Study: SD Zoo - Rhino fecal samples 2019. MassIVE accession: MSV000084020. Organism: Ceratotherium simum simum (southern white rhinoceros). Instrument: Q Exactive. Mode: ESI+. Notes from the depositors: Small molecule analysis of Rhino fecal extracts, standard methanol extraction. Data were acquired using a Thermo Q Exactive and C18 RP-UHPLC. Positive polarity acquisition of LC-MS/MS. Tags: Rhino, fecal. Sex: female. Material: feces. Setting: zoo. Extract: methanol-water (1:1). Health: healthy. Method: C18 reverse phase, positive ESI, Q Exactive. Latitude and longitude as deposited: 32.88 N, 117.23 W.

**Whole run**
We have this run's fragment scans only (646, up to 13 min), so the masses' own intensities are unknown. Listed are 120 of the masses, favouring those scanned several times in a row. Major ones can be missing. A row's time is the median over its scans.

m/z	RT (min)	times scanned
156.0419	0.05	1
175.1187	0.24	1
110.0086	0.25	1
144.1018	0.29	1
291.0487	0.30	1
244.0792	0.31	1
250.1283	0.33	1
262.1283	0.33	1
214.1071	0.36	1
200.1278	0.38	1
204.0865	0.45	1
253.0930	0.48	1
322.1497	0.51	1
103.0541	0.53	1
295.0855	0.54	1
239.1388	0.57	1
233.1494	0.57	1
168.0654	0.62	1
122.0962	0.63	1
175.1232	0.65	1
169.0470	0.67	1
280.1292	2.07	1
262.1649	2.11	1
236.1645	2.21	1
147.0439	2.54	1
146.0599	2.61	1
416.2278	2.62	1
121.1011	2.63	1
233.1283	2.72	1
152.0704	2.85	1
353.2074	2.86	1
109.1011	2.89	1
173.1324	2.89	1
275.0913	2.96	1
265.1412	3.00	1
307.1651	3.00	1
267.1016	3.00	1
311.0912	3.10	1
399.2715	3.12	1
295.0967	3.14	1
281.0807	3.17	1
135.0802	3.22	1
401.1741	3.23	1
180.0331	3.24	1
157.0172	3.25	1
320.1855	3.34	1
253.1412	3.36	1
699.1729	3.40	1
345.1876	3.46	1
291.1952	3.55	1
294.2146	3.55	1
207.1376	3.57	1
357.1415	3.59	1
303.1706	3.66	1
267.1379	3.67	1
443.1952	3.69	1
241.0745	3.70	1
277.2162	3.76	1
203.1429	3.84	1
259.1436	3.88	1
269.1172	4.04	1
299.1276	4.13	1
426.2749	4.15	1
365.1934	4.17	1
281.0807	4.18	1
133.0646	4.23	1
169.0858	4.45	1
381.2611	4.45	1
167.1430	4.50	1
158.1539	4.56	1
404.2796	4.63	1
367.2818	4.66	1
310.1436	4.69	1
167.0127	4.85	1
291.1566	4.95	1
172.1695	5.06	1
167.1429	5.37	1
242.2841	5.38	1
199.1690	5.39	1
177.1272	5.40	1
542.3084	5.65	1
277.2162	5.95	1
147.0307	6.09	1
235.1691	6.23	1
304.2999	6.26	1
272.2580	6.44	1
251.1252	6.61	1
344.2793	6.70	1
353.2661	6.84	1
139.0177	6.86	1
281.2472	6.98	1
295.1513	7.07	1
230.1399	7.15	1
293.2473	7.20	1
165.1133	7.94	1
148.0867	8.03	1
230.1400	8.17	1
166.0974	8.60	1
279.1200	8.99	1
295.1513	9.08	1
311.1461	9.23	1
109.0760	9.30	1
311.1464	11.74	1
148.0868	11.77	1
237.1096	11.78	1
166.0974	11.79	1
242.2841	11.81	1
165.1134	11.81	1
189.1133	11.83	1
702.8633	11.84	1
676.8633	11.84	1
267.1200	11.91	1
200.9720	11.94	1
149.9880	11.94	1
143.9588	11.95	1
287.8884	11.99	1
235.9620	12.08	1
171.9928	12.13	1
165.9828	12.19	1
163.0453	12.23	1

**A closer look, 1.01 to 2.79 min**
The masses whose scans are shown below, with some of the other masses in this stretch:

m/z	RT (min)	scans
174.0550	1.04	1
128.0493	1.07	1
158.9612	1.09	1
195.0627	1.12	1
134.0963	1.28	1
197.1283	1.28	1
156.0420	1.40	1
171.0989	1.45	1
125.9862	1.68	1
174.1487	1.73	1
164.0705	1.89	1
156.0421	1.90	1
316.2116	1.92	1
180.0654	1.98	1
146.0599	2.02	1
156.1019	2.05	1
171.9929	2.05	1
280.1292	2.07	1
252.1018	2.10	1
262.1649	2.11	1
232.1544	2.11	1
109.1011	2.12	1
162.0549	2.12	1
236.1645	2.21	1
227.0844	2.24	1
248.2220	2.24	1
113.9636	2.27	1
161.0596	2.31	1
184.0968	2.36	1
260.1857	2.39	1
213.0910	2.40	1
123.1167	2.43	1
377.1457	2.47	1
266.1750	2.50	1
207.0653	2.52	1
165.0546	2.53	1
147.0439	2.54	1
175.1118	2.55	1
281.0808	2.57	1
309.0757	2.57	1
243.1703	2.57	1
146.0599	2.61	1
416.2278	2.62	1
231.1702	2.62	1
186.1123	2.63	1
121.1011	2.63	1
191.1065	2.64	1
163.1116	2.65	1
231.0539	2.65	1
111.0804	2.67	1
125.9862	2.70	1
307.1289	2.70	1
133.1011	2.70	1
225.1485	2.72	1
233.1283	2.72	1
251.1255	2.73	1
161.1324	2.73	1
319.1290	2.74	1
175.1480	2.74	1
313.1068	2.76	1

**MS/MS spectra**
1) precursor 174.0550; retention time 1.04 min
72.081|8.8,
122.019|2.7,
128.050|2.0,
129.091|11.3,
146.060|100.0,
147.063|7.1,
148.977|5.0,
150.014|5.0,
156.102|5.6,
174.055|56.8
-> C10H8NO2+; most likely C10H7NO2 as [M+H]+. No structure assigned.
Possible structures for C10H7NO2 [M+H]+ (probability):
  2-quinolinecarboxylic acid, O=C(O)c1ccc2ccccc2n1: 0.24
  none of these: 0.76
Assigned peaks:
  146.060 C9H8NO+ (CO lost)
  174.055 C10H8NO2+ precursor

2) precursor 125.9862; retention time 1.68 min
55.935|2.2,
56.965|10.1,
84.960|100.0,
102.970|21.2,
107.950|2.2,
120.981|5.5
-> Likely calcium adduct ion: CaC3H4NO2+.

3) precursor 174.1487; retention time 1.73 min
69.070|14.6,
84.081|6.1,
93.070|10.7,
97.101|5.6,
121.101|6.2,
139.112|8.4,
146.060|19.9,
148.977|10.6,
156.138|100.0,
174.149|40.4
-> [M+H]+ of C9H19NO2; best candidate, uncertain: 9-aminononanoic acid, NCCCCCCCCC(=O)O.
Possible structures for C9H19NO2 [M+H]+ (probability):
  9-aminononanoic acid, NCCCCCCCCC(=O)O: 0.66
  none of these: 0.34
Assigned peaks:
  69.070 C5H9+
  84.081 C5H10N+ (C4H10O2 lost)
  93.070 C7H9+
  97.101 C7H13+ (C2H7NO2 lost)
  121.101 C9H13+ (2 H2O + NH3 lost)
  139.112 C9H15O+ (H2O + NH3 lost)
  156.138 C9H18NO+ (H2O lost)
  174.149 C9H20NO2+ precursor

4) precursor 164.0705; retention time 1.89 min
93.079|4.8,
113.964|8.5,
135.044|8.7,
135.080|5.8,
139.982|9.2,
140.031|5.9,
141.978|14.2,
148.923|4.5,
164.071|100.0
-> Ion formula C9H10NO2+; adduct and structure open. This scan alone may not settle the call.

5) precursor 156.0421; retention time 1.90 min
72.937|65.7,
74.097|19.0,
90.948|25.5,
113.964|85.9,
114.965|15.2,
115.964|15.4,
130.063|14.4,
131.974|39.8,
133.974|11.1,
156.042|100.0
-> Formula: undetermined. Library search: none.

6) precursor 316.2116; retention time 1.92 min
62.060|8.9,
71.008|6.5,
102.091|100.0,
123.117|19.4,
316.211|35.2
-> C16H30NO5+; most likely C16H29NO5 as [M+H]+. No structure assigned.
Assigned peaks:
  62.060 C2H8NO+
  102.091 C5H12NO+
  123.117 C9H15+
  316.211 C16H30NO5+ precursor

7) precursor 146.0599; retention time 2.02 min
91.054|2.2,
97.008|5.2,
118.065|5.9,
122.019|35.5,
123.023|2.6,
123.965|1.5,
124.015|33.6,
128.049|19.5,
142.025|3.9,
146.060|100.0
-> Ion formula C9H8NO+; adduct and structure open.

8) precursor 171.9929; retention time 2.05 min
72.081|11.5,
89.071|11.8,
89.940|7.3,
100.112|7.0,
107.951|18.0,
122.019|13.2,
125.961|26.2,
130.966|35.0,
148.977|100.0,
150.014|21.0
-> Reads as inorganic or metal-containing ion.

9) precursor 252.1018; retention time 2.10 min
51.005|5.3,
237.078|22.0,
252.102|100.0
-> Ion formula probably C16H14NO2+. This scan alone may not settle the call.
Assigned peaks:
  237.078 C15H11NO2+•
  252.102 C16H14NO2+ precursor

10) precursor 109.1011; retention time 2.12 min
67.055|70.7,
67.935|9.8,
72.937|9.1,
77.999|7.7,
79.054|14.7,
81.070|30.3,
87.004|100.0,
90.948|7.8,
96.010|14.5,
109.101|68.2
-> Ion formula C8H13+; adduct and structure open. This scan alone may not settle the call.
Assigned peaks:
  67.055 C5H7+ (C3H6 lost)
  79.054 C6H7+ (C2H6 lost)
  81.070 C6H9+ (C2H4 lost)
  109.101 C8H13+ precursor

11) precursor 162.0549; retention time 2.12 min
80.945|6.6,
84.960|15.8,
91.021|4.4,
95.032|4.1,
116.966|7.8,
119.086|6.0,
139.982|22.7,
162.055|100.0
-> Ion formula probably C9H8NO2+. This scan alone may not settle the call.

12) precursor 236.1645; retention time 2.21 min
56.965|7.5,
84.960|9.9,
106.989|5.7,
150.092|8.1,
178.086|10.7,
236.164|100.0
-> C14H22NO2+; most likely C14H21NO2 as [M+H]+. No structure assigned.

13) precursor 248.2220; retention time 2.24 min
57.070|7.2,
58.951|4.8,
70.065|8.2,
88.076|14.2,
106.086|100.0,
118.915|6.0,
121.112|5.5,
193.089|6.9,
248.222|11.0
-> C13H30NO3+; most likely C13H29NO3 as [M+H]+. No structure assigned. Class: Organonitrogen compounds.
Assigned peaks:
  57.070 C4H9+
  70.065 C4H8N+
  88.076 C4H10NO+
  106.086 C4H12NO2+
  248.222 C13H30NO3+ precursor

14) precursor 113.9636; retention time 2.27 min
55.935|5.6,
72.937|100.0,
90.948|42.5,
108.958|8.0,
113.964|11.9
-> Reads as inorganic or metal-containing ion.

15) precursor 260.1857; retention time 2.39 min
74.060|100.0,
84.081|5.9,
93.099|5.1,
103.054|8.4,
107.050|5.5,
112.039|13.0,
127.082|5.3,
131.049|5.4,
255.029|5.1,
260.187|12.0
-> Ion formula probably C13H26NO4+.
Assigned peaks:
  74.060 C3H8NO+
  84.081 C5H10N+
  103.054 C8H7+
  107.050 C7H7O+
  112.039 C5H6NO2+
  131.049 C9H7O+
  260.187 C13H26NO4+ precursor

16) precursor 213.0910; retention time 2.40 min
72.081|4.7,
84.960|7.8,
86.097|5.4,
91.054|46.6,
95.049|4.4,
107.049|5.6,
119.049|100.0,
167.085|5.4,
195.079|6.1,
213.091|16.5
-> [M+H]+ of C14H12O2; best candidate, uncertain: stilbene-4,4'-diol, Oc1ccc(C=Cc2ccc(O)cc2)cc1. Class: Stilbenes.
Possible structures for C14H12O2 [M+H]+ (probability):
  stilbene-4,4'-diol, Oc1ccc(C=Cc2ccc(O)cc2)cc1: 0.55
  3-[(E)-2-(4-hydroxyphenyl)ethenyl]phenol, Oc1ccc(C=Cc2cccc(O)c2)cc1: 0.05
  none of these: 0.40
Assigned peaks:
  91.054 C7H7+
  95.049 C6H7O+
  107.049 C7H7O+
  119.049 C8H7O+ (C6H6O lost)
  167.085 C13H11+ (CH2O2 lost)
  213.091 C14H13O2+ precursor

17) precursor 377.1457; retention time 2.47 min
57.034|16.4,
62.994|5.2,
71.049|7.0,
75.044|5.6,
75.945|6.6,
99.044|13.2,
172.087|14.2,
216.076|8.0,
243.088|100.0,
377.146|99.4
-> Tentative: Riboflavin (C17H20N4O6, [M+H]+), c1(=O)nc2n(CC(O)C(O)C(O)CO)c3cc(C)c(C)cc3nc-2c(=O)[nH]1, or a close isomer. Belongs to Pteridines and derivatives.
Assigned peaks:
  57.034 C3H5O+
  71.049 C4H7O+
  75.044 C3H7O2+
  99.044 C5H7O2+
  172.087 C10H10N3+
  216.076 C11H10N3O2+
  243.088 C12H11N4O2+
  377.146 C17H21N4O6+ precursor

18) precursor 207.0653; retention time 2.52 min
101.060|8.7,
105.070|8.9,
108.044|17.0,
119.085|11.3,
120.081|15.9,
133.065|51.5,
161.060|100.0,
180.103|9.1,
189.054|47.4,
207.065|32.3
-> Precursor loses H2O to 189.054, CH2O2 to 161.060, C2H2O3 to 133.065. Formula candidates: C11H11O4+, score 0.97. Top candidate: [M+H]+ of C11H10O4. Under C11H11O4+: assigned ions: 189.054 C11H9O3+, 161.060 C10H9O2+, 133.065 C9H9O+, 119.085 C9H11+, 105.070 C8H9+. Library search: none.

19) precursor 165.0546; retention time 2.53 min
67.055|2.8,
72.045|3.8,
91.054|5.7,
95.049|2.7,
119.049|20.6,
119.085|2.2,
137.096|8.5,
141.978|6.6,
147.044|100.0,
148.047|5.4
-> Ion formula C9H9O3+; adduct and structure open. Class: Cinnamic acids and derivatives.
Assigned peaks:
  91.054 C7H7+ (C2H2O3 lost)
  119.049 C8H7O+ (CH2O2 lost)
  147.044 C9H7O2+ (H2O lost)

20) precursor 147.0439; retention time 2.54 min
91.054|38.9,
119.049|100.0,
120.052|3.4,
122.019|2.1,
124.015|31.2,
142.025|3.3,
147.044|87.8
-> Ion formula C9H7O2+; adduct and structure open.
Assigned peaks:
  91.054 C7H7+ (C2O2 lost)
  119.049 C8H7O+ (CO lost)
  147.044 C9H7O2+ precursor

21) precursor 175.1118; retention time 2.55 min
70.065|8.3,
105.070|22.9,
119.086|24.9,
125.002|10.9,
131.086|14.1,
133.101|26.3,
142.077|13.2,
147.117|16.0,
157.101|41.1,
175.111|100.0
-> Precursor ion composition C12H15O+; no structure assigned.
Assigned peaks:
  105.070 C8H9+ (C4H6O lost)
  119.086 C9H11+ (C3H4O lost)
  131.086 C10H11+ (C2H4O lost)
  133.101 C10H13+ (C2H2O lost)
  142.077 C11H10+•
  147.117 C11H15+ (CO lost)
  157.101 C12H13+ (H2O lost)
  175.111 C12H15O+ precursor

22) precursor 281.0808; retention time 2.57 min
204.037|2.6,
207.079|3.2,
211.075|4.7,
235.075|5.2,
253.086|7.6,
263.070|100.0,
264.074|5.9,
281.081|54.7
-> Ion formula C17H13O4+; adduct and structure open.
Assigned peaks:
  211.075 C14H11O2+ (C3H2O2 lost)
  235.075 C16H11O2+ (CH2O2 lost)
  253.086 C16H13O3+ (CO lost)
  263.070 C17H11O3+ (H2O lost)
  281.081 C17H13O4+ precursor

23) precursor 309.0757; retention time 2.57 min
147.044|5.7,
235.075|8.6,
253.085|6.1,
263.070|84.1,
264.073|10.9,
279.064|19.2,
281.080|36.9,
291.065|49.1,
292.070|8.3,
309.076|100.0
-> Ion formula C18H13O5+; adduct and structure open.
Assigned peaks:
  147.044 C9H7O2+
  235.075 C16H11O2+ (C2H2O3 lost)
  253.085 C16H13O3+ (C2O2 lost)
  263.070 C17H11O3+ (CH2O2 lost)
  279.064 C17H11O4+ (CH2O lost)
  281.080 C17H13O4+ (CO lost)
  291.065 C18H11O4+ (H2O lost)
  309.076 C18H13O5+ precursor

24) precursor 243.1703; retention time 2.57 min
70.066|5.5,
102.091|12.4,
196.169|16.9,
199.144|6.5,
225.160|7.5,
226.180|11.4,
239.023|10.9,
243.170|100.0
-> Ion formula probably C12H23N2O3+. This scan alone may not settle the call.

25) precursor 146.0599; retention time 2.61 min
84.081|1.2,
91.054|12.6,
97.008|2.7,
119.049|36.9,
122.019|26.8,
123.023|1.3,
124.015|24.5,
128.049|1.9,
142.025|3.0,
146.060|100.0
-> Ion formula C9H8NO+; adduct and structure open.

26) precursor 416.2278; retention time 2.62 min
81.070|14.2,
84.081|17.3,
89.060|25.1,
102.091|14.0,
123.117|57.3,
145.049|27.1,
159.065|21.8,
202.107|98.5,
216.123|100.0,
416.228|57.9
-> C20H34NO8+; most likely C20H33NO8 as [M+H]+. No structure assigned.
Assigned peaks:
  81.070 C6H9+
  84.081 C5H10N+
  89.060 C4H9O2+
  102.091 C5H12NO+
  123.117 C9H15+
  145.049 C6H9O4+
  159.065 C7H11O4+
  202.107 C9H16NO4+
  216.123 C10H18NO4+
  416.228 C20H34NO8+ precursor

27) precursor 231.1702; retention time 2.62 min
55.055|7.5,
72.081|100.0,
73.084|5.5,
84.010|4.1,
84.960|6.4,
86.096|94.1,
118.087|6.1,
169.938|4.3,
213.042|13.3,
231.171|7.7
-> [M+H]+ of C11H22N2O3; a weak lead is ValylIsoleucine, CCC(C)C(NC(=O)C(N)C(C)C)C(=O)O or something close to it. Class: Carboxylic acids and derivatives.
Assigned peaks:
  55.055 C4H7+
  72.081 C4H10N+
  86.096 C5H12N+
  118.087 C5H12NO2+
  231.171 C11H23N2O3+ precursor

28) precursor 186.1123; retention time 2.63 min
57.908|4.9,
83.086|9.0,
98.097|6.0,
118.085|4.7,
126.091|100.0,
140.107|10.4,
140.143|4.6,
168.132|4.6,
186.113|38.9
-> Ion formula C9H16NO3+; adduct and structure open.
Assigned peaks:
  83.086 C6H11+
  98.097 C6H12N+ (C3H4O3 lost)
  126.091 C7H12NO+ (C2H4O2 lost)
  140.107 C8H14NO+ (CH2O2 lost)
  186.113 C9H16NO3+ precursor

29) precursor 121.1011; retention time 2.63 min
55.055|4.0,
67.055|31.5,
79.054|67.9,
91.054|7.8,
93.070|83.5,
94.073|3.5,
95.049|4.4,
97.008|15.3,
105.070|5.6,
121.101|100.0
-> Ion formula C9H13+; adduct and structure open.
Assigned peaks:
  55.055 C4H7+ (C5H6 lost)
  67.055 C5H7+ (C4H6 lost)
  79.054 C6H7+ (C3H6 lost)
  91.054 C7H7+ (C2H6 lost)
  93.070 C7H9+ (C2H4 lost)
  105.070 C8H9+ (CH4 lost)
  121.101 C9H13+ precursor

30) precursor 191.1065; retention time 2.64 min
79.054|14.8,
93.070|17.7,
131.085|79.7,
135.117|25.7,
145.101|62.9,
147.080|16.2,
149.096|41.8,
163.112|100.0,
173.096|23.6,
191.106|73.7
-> Ion formula C12H15O2+; adduct and structure open.
Assigned peaks:
  79.054 C6H7+
  93.070 C7H9+ (C5H6O2 lost)
  131.085 C10H11+ (C2H4O2 lost)
  135.117 C10H15+ (C2O2 lost)
  145.101 C11H13+ (CH2O2 lost)
  147.080 C10H11O+ (C2H4O lost)
  149.096 C10H13O+ (C2H2O lost)
  163.112 C11H15O+ (CO lost)
  173.096 C12H13O+ (H2O lost)
  191.106 C12H15O2+ precursor

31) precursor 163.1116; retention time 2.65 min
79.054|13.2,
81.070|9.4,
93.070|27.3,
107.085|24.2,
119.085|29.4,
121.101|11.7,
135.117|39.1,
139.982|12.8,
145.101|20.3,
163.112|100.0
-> Ion formula C11H15O+; adduct and structure open.
Assigned peaks:
  79.054 C6H7+ (C5H8O lost)
  81.070 C6H9+ (C5H6O lost)
  93.070 C7H9+ (C4H6O lost)
  107.085 C8H11+ (C3H4O lost)
  119.085 C9H11+ (C2H4O lost)
  121.101 C9H13+ (C2H2O lost)
  135.117 C10H15+ (CO lost)
  145.101 C11H13+ (H2O lost)
  163.112 C11H15O+ precursor

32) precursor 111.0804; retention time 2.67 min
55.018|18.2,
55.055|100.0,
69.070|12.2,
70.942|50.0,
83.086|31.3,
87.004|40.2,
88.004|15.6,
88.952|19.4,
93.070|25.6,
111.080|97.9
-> Ion formula C7H11O+; adduct and structure open.
Assigned peaks:
  55.018 C3H3O+ (C4H8 lost)
  55.055 C4H7+ (C3H4O lost)
  69.070 C5H9+ (C2H2O lost)
  83.086 C6H11+ (CO lost)
  93.070 C7H9+ (H2O lost)
  111.080 C7H11O+ precursor

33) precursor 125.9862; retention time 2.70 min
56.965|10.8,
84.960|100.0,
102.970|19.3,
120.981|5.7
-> Likely calcium adduct ion: CaC3H4NO2+.

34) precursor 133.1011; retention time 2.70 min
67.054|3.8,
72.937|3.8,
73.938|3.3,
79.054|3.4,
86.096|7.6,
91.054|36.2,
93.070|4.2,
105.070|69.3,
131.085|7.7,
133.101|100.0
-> Level 4: C10H13+.
Assigned peaks:
  67.054 C5H7+ (C5H6 lost)
  79.054 C6H7+ (C4H6 lost)
  91.054 C7H7+ (C3H6 lost)
  93.070 C7H9+ (C3H4 lost)
  105.070 C8H9+ (C2H4 lost)
  133.101 C10H13+ precursor

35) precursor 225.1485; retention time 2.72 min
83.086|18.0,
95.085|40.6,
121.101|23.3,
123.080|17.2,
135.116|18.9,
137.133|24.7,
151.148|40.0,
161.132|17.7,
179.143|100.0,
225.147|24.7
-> C13H21O3+; most likely C13H20O3 as [M+H]+. No structure assigned.
Assigned peaks:
  83.086 C6H11+
  95.085 C7H11+
  121.101 C9H13+
  123.080 C8H11O+
  135.116 C10H15+ (C3H6O3 lost)
  137.133 C10H17+ (C3H4O3 lost)
  151.148 C11H19+ (C2H2O3 lost)
  161.132 C12H17+ (CH2O2 + H2O lost)
  179.143 C12H19O+ (CH2O2 lost)
  225.147 C13H21O3+ precursor

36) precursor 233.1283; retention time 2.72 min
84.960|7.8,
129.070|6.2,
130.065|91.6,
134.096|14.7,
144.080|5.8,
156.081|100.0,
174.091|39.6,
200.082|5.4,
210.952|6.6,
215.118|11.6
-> [M+H]+ of C13H16N2O2; best candidate, uncertain: N-acetyl-l-tryptophanol, CC(=O)NC(CO)Cc1c[nH]c2ccccc12. Class: Indoles and derivatives.
Possible structures for C13H16N2O2 [M+H]+ (probability):
  N-acetyl-l-tryptophanol, CC(=O)NC(CO)Cc1c[nH]c2ccccc12: 0.61
  none of these: 0.39
Assigned peaks:
  129.070 C10H9+
  130.065 C9H8N+
  134.096 C9H12N+ (C4H5NO2 lost)
  144.080 C10H10N+ (C3H7NO2 lost)
  156.081 C11H10N+ (C2H7NO2 lost)
  174.091 C11H12NO+ (C2H5NO lost)
  215.118 C13H15N2O+ (H2O lost)

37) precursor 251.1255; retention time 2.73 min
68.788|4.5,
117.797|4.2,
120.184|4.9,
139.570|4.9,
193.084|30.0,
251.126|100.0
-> Ion formula probably C12H20NaO4+. This scan alone may not settle the call.
Assigned peaks:
  193.084 C9H14NaO3+ (C3H6O lost)
  251.126 C12H20NaO4+ precursor

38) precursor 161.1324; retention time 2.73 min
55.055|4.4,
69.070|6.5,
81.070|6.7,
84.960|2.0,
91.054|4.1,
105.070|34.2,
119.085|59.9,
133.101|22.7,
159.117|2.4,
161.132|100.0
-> Ion formula C12H17+; adduct and structure open.
Assigned peaks:
  55.055 C4H7+
  69.070 C5H9+ (C7H8 lost)
  81.070 C6H9+ (C6H8 lost)
  91.054 C7H7+ (C5H10 lost)
  105.070 C8H9+ (C4H8 lost)
  119.085 C9H11+ (C3H6 lost)
  133.101 C10H13+ (C2H4 lost)
  161.132 C12H17+ precursor

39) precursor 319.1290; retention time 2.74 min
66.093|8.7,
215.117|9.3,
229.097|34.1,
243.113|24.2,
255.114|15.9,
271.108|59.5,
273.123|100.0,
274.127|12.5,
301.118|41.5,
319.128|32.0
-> C16H19N2O5+; most likely C16H18N2O5 as [M+H]+. No structure assigned.
Assigned peaks:
  215.117 C13H15N2O+
  229.097 C13H13N2O2+ (C3H6O3 lost)
  243.113 C14H15N2O2+ (C2H4O3 lost)
  271.108 C15H15N2O3+ (CH4O2 lost)
  273.123 C15H17N2O3+ (CH2O2 lost)
  301.118 C16H17N2O4+ (H2O lost)
  319.128 C16H19N2O5+ precursor

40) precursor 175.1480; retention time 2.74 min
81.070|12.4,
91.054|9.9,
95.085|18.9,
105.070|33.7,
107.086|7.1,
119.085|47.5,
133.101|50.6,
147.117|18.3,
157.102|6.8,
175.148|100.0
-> Precursor ion composition C13H19+; no structure assigned.
Assigned peaks:
  81.070 C6H9+ (C7H10 lost)
  91.054 C7H7+ (C6H12 lost)
  95.085 C7H11+ (C6H8 lost)
  105.070 C8H9+ (C5H10 lost)
  107.086 C8H11+ (C5H8 lost)
  119.085 C9H11+ (C4H8 lost)
  133.101 C10H13+ (C3H6 lost)
  147.117 C11H15+ (C2H4 lost)
  175.148 C13H19+ precursor

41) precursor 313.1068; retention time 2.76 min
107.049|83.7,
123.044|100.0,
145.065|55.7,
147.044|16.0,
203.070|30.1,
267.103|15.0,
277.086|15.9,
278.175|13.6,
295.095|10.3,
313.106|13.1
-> Ion formula C18H17O5+; adduct and structure open.
Assigned peaks:
  107.049 C7H7O+
  123.044 C7H7O2+
  145.065 C10H9O+
  147.044 C9H7O2+
  203.070 C12H11O3+
  277.086 C18H13O3+ (2 H2O lost)
  313.106 C18H17O5+ precursor

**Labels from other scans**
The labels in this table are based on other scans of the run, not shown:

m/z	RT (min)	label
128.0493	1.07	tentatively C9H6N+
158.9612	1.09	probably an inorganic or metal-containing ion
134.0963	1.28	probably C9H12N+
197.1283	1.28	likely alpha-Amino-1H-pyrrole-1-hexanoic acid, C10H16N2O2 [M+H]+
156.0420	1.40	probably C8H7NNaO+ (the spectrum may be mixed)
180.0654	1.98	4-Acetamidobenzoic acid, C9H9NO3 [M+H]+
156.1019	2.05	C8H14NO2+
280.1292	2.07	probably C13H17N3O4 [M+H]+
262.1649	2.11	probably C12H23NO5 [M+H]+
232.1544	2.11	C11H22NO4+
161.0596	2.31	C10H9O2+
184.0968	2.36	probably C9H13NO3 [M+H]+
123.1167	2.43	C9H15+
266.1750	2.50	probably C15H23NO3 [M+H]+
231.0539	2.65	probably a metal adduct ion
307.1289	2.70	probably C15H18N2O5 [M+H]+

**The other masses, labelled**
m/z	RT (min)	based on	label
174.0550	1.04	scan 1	probably C10H7NO2 [M+H]+
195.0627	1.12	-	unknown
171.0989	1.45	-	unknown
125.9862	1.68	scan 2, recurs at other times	probably a calcium adduct ion (perhaps background, or a peak's tail)
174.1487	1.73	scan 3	tentatively 9-aminononanoic acid, C9H19NO2 [M+H]+
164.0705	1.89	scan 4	probably C9H10NO2+
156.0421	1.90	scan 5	unknown
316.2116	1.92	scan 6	probably C16H29NO5 [M+H]+
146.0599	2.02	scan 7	probably C9H8NO+
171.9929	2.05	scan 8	probably an inorganic or metal-containing ion
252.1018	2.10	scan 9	tentatively C16H14NO2+
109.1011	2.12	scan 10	probably C8H13+
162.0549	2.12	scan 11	tentatively C9H8NO2+
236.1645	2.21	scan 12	probably C14H21NO2 [M+H]+
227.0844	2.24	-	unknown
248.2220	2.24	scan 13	probably C13H29NO3 [M+H]+
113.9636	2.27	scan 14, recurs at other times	probably an inorganic or metal-containing ion (perhaps background, or a peak's tail)
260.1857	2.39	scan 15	tentatively C13H26NO4+
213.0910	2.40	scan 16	tentatively stilbene-4,4'-diol, C14H12O2 [M+H]+
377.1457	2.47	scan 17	tentatively Riboflavin or an isomer, C17H20N4O6 [M+H]+
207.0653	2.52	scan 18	unknown
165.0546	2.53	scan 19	C9H9O3+
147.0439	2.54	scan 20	C9H7O2+
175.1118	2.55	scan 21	C12H15O+
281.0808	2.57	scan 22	C17H13O4+
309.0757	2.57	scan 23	C18H13O5+
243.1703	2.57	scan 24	tentatively C12H23N2O3+
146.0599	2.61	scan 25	probably C9H8NO+
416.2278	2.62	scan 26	probably C20H33NO8 [M+H]+
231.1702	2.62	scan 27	tentatively ValylIsoleucine or an isomer, C11H22N2O3 [M+H]+
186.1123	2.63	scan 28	C9H16NO3+
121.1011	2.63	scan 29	C9H13+
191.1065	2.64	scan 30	C12H15O2+
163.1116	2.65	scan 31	C11H15O+
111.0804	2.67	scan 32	C7H11O+
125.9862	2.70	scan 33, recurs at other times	probably a calcium adduct ion (perhaps background, or a peak's tail)
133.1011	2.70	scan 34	C10H13+
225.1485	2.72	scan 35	probably C13H20O3 [M+H]+
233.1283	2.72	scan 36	tentatively N-acetyl-l-tryptophanol, C13H16N2O2 [M+H]+
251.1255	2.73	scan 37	tentatively C12H20NaO4+
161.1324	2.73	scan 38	C12H17+
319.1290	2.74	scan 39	probably C16H18N2O5 [M+H]+
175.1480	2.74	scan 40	C13H19+
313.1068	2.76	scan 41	C18H17O5+